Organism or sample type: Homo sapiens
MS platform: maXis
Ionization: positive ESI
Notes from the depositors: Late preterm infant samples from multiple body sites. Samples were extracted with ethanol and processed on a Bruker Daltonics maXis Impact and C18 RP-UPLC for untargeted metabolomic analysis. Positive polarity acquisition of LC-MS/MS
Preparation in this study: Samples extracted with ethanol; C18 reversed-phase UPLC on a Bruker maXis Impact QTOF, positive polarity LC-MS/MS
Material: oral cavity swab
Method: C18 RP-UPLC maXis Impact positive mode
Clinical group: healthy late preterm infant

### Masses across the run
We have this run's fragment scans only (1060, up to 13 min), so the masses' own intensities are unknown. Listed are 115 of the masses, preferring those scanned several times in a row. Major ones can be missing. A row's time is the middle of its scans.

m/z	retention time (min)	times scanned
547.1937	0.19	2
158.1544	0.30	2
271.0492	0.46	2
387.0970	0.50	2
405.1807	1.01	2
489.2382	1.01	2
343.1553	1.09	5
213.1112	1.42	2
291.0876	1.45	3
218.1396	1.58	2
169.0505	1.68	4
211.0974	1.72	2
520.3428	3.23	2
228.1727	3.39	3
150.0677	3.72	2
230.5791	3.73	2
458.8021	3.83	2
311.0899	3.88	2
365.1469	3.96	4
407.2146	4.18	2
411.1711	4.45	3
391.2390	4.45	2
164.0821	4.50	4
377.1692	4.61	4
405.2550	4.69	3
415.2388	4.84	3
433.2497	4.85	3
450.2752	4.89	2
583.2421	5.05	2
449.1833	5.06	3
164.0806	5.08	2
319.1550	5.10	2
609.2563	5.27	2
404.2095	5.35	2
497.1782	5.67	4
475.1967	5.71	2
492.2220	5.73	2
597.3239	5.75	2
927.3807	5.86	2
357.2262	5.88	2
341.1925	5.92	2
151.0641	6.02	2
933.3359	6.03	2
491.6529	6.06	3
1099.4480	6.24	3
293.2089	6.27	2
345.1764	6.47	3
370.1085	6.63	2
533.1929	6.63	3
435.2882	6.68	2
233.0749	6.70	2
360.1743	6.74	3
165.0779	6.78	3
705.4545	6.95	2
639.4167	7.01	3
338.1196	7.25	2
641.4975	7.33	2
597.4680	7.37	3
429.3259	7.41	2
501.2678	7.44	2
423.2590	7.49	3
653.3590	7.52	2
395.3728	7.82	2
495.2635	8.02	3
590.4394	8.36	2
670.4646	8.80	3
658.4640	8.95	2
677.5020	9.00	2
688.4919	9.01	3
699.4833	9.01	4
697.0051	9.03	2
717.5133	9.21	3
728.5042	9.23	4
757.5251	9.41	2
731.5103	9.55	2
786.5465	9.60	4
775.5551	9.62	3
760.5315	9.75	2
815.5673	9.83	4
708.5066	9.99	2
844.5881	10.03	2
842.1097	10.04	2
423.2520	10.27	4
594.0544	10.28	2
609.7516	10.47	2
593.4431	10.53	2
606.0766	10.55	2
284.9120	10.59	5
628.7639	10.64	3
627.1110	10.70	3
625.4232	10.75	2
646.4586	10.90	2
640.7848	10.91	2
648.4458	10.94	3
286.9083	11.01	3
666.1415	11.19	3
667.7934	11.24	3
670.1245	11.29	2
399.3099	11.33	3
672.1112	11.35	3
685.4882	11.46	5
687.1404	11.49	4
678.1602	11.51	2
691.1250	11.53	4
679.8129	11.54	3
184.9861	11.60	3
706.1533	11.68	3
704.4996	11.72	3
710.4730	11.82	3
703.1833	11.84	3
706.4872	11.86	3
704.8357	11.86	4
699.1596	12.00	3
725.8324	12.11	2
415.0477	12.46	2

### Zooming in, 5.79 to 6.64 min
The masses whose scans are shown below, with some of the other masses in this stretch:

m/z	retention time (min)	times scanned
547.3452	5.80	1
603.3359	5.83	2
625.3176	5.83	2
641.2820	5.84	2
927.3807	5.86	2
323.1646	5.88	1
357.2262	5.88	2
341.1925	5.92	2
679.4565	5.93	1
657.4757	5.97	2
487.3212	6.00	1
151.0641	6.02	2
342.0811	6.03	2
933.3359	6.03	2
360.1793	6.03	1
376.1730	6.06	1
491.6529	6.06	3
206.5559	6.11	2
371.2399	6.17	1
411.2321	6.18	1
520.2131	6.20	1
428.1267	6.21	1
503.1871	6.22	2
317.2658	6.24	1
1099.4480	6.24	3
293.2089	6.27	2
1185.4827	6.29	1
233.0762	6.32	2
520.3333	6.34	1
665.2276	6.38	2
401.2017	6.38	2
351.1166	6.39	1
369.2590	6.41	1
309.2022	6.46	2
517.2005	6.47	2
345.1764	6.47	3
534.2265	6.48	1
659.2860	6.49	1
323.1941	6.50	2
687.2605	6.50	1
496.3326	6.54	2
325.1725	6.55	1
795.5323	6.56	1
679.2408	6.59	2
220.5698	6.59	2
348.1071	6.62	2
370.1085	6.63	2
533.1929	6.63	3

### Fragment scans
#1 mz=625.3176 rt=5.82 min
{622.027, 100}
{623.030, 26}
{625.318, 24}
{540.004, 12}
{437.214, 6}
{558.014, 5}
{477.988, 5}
Tentative composition C30H50NaO12+. A better scan would help confirm this. Some main peaks are unassigned, so the spectrum may be mixed.

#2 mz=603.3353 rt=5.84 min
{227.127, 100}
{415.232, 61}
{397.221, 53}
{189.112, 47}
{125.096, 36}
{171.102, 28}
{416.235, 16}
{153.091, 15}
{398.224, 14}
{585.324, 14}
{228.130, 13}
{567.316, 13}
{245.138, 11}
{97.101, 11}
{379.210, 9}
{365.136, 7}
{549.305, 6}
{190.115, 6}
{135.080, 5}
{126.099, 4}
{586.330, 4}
Tentative composition C30H51O12+.

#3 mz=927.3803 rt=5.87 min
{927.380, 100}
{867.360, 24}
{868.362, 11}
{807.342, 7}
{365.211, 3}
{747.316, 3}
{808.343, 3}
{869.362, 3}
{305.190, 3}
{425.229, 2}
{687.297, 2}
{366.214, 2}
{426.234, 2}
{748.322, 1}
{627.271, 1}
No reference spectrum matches. No formula scored well. Precursor loses C2H4O2 to 867.360, C6H12O6 to 747.316.

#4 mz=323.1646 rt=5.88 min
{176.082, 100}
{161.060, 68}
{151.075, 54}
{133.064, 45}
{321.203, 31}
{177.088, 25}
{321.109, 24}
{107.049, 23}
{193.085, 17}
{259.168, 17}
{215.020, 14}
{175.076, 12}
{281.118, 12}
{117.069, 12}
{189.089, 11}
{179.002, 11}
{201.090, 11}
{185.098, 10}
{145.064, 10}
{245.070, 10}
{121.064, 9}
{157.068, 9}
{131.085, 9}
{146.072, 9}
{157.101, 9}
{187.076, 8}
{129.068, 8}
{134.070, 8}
Fragments: 161.060 C10H9O2+, 151.075 C9H11O2+, 133.064 C9H9O+. The ion is C21H23O3+.

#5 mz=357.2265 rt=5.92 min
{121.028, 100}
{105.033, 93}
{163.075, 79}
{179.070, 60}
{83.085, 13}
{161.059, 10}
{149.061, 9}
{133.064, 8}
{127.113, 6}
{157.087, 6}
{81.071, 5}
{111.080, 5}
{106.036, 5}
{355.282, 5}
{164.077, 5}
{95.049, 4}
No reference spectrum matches. No formula scored well. By mass alone: 83.085 C6H11+, 81.071 C6H9+.

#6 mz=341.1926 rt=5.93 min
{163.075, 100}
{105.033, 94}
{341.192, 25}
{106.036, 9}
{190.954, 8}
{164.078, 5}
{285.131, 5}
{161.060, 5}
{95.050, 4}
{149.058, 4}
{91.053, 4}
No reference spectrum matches. Tentative formulas, best first: C13H29N2O8+ 0.13.

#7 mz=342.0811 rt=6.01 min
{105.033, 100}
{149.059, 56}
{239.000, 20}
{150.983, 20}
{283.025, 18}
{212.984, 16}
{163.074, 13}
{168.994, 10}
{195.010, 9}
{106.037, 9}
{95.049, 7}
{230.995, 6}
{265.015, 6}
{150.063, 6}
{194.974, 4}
Probably not a sample metabolite as such: calcium adduct ion, CaC17H19N2OCl+.

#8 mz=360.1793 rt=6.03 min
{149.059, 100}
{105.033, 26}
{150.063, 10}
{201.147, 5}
The ion is C20H26NO5+. A better scan would help confirm this.

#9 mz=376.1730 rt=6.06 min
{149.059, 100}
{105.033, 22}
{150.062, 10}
Likely Triethylene glycol dibenzoate, O=C(OCCOCCOCCOC(=O)c1ccccc1)c1ccccc1 (C20H22O6, [M+NH4]+). Likely class: Benzene and substituted derivatives. A better scan would help confirm this.
Possible structures for C20H22O6 [M+NH4]+ (probability): Triethylene glycol dibenzoate, O=C(OCCOCCOCCOC(=O)c1ccccc1)c1ccccc1 (0.90); other (0.10)

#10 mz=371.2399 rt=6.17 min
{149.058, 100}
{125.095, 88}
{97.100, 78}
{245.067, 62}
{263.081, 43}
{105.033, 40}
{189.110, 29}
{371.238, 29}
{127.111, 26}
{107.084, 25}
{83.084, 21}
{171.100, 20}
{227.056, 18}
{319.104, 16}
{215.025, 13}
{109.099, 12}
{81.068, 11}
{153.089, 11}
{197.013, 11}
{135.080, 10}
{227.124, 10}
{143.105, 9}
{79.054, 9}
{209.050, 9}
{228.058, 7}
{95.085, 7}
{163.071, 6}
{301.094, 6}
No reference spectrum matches. No formula scored well. By mass alone: 97.100 C7H13+, 83.084 C6H11+.

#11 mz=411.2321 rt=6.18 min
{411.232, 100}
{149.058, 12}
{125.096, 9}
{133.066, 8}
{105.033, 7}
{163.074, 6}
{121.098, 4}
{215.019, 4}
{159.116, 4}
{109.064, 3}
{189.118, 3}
Tentative composition C20H36NaO7+.

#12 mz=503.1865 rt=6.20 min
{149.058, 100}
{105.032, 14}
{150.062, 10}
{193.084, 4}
C26H31O10+; most likely C26H30O10 as [M+H]+. No structure assigned. A better scan would help confirm this.
Possible structures for C26H30O10 [M+H]+ (probability): O=C(CCC(=O)OCCOCCOC(=O)c1ccccc1)OCCOCCOC(=O)c1ccccc1 (in silico) (0.18); other (0.82)

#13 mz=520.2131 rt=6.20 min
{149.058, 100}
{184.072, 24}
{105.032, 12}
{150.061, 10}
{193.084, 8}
Elutes with scan 12, and together they fit one molecule, C26H30O10, as [M+H]+ there and [M+NH4]+ here. The ion is then C26H34NO10+.
Possible structures for C26H30O10 [M+NH4]+ (probability): O=C(CCC(=O)OCCOCCOC(=O)c1ccccc1)OCCOCCOC(=O)c1ccccc1 (in silico) (0.19); other (0.81)

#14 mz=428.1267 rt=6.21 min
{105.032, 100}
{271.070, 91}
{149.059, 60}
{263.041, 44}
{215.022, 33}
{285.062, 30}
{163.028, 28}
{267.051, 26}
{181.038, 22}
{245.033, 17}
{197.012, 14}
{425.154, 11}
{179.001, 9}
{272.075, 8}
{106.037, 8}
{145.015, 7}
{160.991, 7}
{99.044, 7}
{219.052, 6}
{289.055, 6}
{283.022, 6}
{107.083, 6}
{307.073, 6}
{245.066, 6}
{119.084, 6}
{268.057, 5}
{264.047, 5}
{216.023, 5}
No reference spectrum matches. Tentative formulas, best first: C21H22N3O5S+ 0.09.

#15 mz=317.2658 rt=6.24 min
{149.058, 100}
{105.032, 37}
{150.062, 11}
The ion is C18H37O4+. A better scan would help confirm this.

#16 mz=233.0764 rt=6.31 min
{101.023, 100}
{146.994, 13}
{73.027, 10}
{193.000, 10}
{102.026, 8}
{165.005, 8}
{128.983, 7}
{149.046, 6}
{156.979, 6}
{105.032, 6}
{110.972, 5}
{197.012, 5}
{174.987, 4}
[M+Na]+ of C11H14O4; best candidate, uncertain: 2-(2-Hydroxyethoxy)ethyl benzoate, O=C(OCCOCCO)c1ccccc1. Likely class: Benzene and substituted derivatives. Another ion of the same compound would help confirm this.

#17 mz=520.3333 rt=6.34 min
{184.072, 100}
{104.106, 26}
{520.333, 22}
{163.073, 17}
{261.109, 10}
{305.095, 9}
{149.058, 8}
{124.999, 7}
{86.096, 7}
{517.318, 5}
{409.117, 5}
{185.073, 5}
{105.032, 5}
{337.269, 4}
Assigned product ions: 261.109 C8H22O7P+, 184.072 C5H15NO4P+, 124.999 C2H6O4P+, 105.032 C7H5O+, 104.106 C5H14NO+, 86.096 C5H12N+. A weak lead: LPC 18:2, C26H50NO7P, [M+H]+.

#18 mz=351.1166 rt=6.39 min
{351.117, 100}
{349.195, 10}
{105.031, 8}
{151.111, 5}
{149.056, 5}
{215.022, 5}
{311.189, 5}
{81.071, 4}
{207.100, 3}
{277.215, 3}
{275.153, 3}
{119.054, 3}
Tentative composition C19H20NaO5+. Another ion of the same compound would help confirm this.

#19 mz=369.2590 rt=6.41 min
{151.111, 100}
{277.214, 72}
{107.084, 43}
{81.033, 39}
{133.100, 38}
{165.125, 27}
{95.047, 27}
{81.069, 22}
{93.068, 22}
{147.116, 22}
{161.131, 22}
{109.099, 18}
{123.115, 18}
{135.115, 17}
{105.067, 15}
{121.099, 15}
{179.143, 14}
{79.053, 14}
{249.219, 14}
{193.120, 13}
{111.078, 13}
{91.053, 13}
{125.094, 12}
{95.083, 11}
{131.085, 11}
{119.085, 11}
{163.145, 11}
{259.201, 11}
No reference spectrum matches. Tentative formulas, best first: C19H38NaO5+ 0.08.

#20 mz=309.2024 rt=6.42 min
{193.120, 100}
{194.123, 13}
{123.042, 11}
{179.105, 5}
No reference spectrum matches. Tentative formulas, best first: C13H29N2O6+ 0.29.

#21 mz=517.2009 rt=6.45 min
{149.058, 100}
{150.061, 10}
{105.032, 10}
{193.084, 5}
Tentative composition C27H33O10+. Another ion of the same compound would help confirm this. Some main peaks are unassigned, so the spectrum may be mixed.

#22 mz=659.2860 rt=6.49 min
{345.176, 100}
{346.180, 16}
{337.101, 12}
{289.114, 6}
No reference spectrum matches. Tentative formulas, best first: C38H43O10+ 0.17.

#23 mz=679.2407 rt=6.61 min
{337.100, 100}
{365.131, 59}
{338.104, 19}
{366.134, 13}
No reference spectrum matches. Tentative formulas, best first: C36H39O13+ 0.16; C29H43O18+ 0.15.

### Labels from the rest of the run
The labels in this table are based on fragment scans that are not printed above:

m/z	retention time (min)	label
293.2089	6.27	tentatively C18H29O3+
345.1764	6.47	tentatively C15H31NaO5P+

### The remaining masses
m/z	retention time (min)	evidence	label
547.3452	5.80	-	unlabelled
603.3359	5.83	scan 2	tentatively C30H51O12+
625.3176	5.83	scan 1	tentatively C30H50NaO12+ (the spectrum may be mixed)
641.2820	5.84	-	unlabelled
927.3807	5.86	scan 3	unlabelled
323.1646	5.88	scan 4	C21H23O3+
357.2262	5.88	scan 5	unlabelled
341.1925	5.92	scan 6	unlabelled
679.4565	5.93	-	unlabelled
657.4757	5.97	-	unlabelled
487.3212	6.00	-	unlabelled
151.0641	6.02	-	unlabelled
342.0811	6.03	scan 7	probably a calcium adduct ion
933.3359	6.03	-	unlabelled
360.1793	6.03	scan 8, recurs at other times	probably C20H26NO5+ (perhaps background, or a peak's tail)
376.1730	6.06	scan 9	likely Triethylene glycol dibenzoate, C20H22O6 [M+NH4]+, usually a lab contaminant
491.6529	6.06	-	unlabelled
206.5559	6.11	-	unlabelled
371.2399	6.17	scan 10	unlabelled
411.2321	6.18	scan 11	tentatively C20H36NaO7+
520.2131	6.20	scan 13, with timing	probably [M+NH4]+ of the molecule that gives 503.1871 (C26H30O10)
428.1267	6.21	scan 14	unlabelled
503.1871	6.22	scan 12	probably C26H30O10 [M+H]+
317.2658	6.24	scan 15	probably C18H37O4+
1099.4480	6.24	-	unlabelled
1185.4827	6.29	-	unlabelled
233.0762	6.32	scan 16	tentatively 2-(2-Hydroxyethoxy)ethyl benzoate, C11H14O4 [M+Na]+, usually a lab contaminant
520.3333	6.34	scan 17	tentatively LPC 18:2, C26H50NO7P [M+H]+
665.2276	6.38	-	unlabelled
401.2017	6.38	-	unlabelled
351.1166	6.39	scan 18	tentatively C19H20NaO5+
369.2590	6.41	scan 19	unlabelled
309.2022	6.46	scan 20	unlabelled
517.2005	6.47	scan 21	tentatively C27H33O10+ (the spectrum may be mixed)
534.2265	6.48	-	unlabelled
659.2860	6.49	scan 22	unlabelled
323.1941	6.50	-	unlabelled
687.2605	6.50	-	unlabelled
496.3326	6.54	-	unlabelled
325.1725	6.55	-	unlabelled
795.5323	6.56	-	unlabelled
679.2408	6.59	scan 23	unlabelled
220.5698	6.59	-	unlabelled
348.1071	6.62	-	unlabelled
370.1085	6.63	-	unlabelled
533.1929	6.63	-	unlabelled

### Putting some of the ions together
- At 6.22 min, 2 masses probably come from one molecule, C26H30O10: 503.1871 [M+H]+ and 520.2131 [M+NH4]+.